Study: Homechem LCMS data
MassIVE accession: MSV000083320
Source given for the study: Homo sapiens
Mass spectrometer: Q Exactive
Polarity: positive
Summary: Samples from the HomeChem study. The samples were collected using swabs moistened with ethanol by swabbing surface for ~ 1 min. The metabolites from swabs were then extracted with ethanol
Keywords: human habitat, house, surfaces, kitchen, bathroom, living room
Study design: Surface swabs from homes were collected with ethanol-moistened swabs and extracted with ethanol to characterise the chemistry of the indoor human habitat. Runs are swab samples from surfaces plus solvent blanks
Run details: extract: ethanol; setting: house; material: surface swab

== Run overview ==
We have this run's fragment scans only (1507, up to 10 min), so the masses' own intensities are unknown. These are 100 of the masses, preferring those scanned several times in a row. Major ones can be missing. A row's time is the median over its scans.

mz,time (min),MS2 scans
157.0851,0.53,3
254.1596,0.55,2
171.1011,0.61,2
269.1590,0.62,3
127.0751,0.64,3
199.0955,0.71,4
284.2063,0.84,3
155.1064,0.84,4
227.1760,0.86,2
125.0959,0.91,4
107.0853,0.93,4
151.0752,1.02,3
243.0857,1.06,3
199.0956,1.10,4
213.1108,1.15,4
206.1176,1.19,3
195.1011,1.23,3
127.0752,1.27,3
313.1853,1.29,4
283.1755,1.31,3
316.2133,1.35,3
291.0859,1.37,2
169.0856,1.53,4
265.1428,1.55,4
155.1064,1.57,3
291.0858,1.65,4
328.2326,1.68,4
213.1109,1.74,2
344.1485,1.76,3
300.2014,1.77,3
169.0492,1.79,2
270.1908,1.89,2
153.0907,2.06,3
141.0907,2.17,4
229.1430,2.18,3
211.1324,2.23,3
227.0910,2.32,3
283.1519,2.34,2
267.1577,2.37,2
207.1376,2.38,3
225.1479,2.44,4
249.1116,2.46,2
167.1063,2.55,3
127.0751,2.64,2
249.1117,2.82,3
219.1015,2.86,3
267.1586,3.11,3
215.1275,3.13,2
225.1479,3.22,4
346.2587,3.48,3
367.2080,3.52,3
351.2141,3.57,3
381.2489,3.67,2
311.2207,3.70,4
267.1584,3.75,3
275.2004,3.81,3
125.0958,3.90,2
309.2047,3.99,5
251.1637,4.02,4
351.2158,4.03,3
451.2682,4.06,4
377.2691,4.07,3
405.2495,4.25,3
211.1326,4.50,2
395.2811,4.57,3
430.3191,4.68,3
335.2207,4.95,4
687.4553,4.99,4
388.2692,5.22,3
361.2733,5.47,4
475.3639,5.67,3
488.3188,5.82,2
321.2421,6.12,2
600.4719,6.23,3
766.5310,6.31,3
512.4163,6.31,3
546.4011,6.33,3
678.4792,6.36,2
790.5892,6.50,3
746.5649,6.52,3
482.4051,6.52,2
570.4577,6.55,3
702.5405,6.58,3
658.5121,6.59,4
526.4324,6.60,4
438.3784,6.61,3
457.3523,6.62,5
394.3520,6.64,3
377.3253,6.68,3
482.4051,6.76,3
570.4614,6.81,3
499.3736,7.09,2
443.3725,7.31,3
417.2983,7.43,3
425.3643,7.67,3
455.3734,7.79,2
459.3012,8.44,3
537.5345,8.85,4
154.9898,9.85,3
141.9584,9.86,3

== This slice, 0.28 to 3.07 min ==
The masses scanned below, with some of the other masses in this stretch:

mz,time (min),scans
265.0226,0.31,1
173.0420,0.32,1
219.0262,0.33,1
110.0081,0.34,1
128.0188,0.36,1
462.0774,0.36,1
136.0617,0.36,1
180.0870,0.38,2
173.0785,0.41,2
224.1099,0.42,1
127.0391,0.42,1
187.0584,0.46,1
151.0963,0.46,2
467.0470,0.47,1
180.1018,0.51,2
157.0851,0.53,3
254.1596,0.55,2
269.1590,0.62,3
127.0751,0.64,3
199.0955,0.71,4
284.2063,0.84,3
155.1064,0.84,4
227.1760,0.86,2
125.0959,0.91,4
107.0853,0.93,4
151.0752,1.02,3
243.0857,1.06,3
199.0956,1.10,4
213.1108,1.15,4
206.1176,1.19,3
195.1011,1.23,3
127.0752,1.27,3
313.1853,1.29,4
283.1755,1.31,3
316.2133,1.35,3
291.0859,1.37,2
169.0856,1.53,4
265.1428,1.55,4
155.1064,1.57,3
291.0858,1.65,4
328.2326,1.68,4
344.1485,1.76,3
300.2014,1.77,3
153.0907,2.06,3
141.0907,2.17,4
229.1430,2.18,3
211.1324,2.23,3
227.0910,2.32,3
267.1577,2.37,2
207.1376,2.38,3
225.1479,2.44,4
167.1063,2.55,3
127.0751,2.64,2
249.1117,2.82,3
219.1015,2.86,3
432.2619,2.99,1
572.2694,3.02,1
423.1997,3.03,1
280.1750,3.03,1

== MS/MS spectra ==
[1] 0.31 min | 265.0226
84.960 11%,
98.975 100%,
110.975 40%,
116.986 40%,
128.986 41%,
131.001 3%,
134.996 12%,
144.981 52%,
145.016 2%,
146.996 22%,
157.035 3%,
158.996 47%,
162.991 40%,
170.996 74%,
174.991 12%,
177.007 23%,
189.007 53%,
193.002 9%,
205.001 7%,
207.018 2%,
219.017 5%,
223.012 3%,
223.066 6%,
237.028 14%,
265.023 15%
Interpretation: Probably not a sample metabolite as such: calcium adduct ion, CaC7H13O8+. (p = 0.97)

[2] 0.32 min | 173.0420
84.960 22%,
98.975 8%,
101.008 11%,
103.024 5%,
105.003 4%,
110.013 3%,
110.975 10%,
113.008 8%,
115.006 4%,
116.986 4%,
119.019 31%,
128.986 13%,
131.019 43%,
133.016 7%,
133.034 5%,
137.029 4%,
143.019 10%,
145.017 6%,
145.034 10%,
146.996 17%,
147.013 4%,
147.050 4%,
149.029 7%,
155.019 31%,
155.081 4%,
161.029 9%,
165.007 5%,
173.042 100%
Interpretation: No formula scored well. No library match.

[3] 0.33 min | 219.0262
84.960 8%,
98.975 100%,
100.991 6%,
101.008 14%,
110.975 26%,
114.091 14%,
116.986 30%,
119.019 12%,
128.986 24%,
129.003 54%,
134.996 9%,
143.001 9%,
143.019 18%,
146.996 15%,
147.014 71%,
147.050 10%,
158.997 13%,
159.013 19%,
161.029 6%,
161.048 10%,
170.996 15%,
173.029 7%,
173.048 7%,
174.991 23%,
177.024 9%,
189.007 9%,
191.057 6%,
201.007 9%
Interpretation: Ion formula probably C9H8NaO5+. Another ion of the same compound would help confirm this. Much of the strong signal is not assigned to this ion.

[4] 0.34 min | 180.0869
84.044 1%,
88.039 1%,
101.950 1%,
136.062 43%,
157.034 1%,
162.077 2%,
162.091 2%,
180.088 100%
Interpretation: Ion formula probably C7H10N5O+. (p = 0.61).
Ranked candidates for C7H9N5O [M+H]+: 29% 2-(6-aminopurin-9-yl)ethanol, Nc1ncnc2c1ncn2CCO | 11% 2-(6-imino-7H-purin-1-yl)ethanol, N=c1c2[nH]cnc2ncn1CCO | 60% other

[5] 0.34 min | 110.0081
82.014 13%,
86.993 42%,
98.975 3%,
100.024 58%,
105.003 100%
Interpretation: Probably not a sample metabolite as such: magnesium adduct ion, MgC3H4NO2+. (p = 0.96)

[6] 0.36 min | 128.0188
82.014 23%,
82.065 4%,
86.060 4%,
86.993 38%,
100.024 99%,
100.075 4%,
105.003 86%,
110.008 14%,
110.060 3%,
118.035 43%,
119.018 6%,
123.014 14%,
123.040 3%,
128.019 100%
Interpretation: Probably not a sample metabolite as such: magnesium adduct ion, MgC3H6NO3+. (p = 0.67)

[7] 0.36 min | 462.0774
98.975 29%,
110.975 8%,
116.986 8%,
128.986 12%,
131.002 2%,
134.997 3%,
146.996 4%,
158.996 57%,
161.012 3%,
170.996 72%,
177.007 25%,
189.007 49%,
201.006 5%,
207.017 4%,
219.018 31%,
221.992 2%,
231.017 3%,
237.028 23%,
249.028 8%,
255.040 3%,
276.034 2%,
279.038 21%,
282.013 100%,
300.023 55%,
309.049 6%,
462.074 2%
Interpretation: Mass differences fit C6H10O5 to 300.023. No formula scored well. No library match.

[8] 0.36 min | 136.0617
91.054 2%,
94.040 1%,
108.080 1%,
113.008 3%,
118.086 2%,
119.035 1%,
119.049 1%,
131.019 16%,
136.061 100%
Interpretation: Ion formula C5H6N5+; adduct and structure open.

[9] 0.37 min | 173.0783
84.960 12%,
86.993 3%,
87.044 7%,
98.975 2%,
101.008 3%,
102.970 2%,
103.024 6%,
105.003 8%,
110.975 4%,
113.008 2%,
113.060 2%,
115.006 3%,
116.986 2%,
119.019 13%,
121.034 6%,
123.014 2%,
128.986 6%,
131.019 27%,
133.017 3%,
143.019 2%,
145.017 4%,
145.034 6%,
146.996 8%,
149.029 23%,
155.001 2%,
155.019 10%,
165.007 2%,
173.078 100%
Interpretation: Ion formula probably C6H14NaO4+. Another ion of the same compound would help confirm this.

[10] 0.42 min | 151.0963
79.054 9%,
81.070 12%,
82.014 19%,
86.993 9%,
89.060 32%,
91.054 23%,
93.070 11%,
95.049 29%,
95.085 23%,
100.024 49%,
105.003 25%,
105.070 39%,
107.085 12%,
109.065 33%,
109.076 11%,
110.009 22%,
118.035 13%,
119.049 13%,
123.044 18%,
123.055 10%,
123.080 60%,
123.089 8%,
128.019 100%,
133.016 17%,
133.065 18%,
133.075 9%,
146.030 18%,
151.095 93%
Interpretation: Ion formula probably C6H15O4+. Much of the strong signal is not assigned to this ion.

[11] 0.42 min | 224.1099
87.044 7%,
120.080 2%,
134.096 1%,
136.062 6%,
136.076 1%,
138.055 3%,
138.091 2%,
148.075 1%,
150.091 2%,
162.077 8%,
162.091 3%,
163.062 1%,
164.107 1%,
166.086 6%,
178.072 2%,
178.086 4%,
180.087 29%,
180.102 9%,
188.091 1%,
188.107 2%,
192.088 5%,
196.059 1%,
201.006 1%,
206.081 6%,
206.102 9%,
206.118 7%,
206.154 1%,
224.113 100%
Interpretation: Fragments with one fitting formula: 150.091 C9H12NO+, 138.091 C8H12NO+, 120.080 C8H10N+. No formula scored well. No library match.

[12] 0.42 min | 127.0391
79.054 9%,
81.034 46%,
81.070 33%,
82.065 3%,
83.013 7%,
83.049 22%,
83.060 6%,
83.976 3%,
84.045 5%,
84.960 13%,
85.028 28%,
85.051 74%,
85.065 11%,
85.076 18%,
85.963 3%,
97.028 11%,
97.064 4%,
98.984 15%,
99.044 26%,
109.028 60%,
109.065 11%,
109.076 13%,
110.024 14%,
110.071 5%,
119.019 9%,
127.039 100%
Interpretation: Mass differences fit H2O to 109.028, CO to 99.044, C2H2O to 85.028, CH2O2 to 81.034. Ion formula C6H7O3+; adduct and structure open. This scan alone may not settle the call.

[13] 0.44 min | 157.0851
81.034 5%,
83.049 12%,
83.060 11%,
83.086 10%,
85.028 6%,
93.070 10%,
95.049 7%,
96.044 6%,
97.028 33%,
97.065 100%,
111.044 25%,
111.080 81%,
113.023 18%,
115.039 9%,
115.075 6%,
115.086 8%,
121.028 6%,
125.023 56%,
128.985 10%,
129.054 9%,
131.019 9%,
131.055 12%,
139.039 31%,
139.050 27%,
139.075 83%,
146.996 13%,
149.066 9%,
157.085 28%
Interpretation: Mass differences fit H2O to 139.075, CH2O2 to 111.080, C2H6O to 111.044, C2H4O2 to 97.065. C8H13O3+; most likely C8H12O3 as [M+H]+. No structure assigned. (p = 0.80)

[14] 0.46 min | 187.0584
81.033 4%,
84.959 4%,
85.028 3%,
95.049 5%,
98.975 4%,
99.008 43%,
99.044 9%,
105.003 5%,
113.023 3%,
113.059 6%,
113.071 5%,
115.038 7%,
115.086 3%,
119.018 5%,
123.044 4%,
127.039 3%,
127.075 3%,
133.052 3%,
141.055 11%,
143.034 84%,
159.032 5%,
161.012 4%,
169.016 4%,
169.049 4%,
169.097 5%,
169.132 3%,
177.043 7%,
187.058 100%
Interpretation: Fragments with one fitting formula: 143.034 C6H7O4+, 141.055 C7H9O3+, 115.038 C5H7O3+, 99.044 C5H7O2+, 99.008 C4H3O3+. Tentative formulas, best first: C7H8N4NaO+, score 0.09. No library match.

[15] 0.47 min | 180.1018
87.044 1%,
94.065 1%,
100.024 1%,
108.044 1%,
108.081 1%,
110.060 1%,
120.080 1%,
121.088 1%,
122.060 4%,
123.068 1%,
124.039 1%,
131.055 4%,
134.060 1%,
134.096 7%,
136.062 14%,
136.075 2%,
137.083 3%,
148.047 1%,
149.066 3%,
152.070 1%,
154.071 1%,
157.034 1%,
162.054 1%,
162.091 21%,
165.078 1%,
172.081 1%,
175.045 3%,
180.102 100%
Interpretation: Mass differences fit H2O to 162.091, CH2O2 to 134.096. C10H14NO2+; most likely C10H13NO2 as [M+H]+. No structure assigned. (p = 0.75).
Ranked candidates for C10H13NO2 [M+H]+: 6% Maltoxazine, O=C1CCC2=C1N1CCCC1OC2 | 4% CC(O)=C1CC(=O)C2=C1CCCN2 | 90% other

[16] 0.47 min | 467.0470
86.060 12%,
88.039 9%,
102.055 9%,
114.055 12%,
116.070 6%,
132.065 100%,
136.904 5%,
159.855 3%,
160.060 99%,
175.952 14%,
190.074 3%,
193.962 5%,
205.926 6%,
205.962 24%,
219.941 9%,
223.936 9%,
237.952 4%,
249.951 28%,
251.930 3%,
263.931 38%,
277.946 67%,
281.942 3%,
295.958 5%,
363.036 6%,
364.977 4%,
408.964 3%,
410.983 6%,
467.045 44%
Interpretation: Fragments with one fitting formula: 132.065 C5H10NO3+, 114.055 C5H8NO2+, 102.055 C4H8NO2+, 88.039 C3H6NO2+, 86.060 C4H8NO+. No formula scored well. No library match.

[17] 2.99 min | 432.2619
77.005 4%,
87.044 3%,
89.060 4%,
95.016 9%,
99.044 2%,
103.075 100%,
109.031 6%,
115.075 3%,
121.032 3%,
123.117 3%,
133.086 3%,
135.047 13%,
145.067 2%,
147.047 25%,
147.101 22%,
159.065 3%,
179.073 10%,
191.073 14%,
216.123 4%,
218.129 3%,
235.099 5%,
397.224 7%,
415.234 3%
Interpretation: Fragments with one fitting formula: 147.101 C7H15O3+, 103.075 C5H11O2+. No formula scored well. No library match.

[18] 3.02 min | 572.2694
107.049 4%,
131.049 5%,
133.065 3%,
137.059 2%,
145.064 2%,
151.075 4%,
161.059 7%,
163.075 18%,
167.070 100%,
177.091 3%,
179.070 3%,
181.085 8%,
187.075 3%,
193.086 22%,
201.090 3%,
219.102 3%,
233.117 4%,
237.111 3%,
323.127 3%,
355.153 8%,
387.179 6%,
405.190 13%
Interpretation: Tentatively Ssioriside, COc1cc(CC(CO)C(COC2OCC(O)C(O)C2O)Cc2cc(OC)c(O)c(OC)c2)cc(OC)c1O or a related isomer (C27H38O12, [M+NH4]+). (p = 0.69) Likely class: Lignan glycosides.

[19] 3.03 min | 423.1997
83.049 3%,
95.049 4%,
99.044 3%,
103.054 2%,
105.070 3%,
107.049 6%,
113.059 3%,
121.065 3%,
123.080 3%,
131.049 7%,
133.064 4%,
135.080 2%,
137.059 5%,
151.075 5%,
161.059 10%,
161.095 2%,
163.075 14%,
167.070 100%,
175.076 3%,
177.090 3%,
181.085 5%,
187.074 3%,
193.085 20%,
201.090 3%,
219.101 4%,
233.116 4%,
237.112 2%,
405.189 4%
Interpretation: Tentatively 5,5'-Dimethoxysecoisolariciresinol, COc1cc(CC(CO)C(CO)Cc2cc(OC)c(O)c(OC)c2)cc(OC)c1O (C22H30O8, [M+H]+). (p = 0.55).
Ranked candidates for C22H30O8 [M+H]+: 55% 5,5'-Dimethoxysecoisolariciresinol, COc1cc(CC(CO)C(CO)Cc2cc(OC)c(O)c(OC)c2)cc(OC)c1O | 4% COc1cc(CC(O)C(O)CC(O)CCc2cc(OC)c(O)c(OC)c2)ccc1O | 41% other

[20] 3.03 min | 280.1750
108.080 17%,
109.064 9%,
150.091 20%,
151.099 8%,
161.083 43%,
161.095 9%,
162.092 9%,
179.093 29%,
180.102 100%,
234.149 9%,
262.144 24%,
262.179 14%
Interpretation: Ion formula probably C12H26NO6+. (p = 0.84)

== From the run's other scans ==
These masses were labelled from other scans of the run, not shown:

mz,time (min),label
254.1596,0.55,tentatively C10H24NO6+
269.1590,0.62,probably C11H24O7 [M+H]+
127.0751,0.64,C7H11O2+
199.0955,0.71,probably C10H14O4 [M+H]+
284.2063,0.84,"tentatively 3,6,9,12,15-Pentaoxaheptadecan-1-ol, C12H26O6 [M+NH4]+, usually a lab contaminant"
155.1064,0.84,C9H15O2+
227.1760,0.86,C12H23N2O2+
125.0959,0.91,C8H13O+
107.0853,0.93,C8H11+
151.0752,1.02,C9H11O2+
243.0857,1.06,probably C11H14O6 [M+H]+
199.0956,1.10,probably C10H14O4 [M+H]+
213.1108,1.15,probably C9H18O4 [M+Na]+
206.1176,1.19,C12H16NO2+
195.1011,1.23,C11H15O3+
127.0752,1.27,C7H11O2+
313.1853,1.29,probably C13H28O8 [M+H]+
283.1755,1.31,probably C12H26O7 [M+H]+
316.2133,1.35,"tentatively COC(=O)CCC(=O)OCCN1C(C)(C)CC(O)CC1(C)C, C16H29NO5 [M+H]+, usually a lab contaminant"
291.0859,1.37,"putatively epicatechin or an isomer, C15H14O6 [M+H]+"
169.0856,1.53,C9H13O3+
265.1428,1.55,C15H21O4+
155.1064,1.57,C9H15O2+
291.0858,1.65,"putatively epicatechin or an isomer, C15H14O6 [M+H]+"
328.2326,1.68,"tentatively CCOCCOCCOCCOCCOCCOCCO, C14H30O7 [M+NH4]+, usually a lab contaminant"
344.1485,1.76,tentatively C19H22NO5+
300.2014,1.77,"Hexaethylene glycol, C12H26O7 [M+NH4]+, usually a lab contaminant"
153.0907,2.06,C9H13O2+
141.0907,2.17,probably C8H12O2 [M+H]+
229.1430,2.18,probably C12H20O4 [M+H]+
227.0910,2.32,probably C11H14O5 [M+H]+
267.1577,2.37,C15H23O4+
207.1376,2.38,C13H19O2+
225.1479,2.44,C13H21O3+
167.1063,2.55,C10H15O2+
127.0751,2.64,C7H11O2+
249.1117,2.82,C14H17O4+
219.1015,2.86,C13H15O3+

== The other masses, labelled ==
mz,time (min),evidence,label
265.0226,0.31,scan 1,probably a calcium adduct ion
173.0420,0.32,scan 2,not assigned
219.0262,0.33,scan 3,tentatively C9H8NaO5+ (the spectrum may be mixed)
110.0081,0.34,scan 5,probably a magnesium adduct ion
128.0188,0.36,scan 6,probably a magnesium adduct ion
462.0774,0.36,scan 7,not assigned
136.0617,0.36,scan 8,probably C5H6N5+
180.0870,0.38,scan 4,tentatively C7H10N5O+
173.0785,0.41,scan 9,tentatively C6H14NaO4+
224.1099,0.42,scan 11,not assigned
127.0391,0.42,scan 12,probably C6H7O3+
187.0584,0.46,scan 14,not assigned
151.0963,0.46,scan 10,tentatively C6H15O4+ (the spectrum may be mixed)
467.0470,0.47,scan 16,not assigned
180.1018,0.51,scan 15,probably C10H13NO2 [M+H]+
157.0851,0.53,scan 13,probably C8H12O3 [M+H]+
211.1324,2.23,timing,probably [M+H-H2O]+ of the molecule that gives 229.1430 (C12H20O4)
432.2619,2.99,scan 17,not assigned
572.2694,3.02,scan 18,"tentatively Ssioriside or an isomer, C27H38O12 [M+NH4]+"
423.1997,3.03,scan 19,"tentatively 5,5'-Dimethoxysecoisolariciresinol, C22H30O8 [M+H]+"
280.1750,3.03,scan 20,tentatively C12H26NO6+

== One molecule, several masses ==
- At 2.18 min, 2 masses probably come from one molecule, C12H20O4: 229.1430 [M+H]+ and 211.1324 [M+H-H2O]+.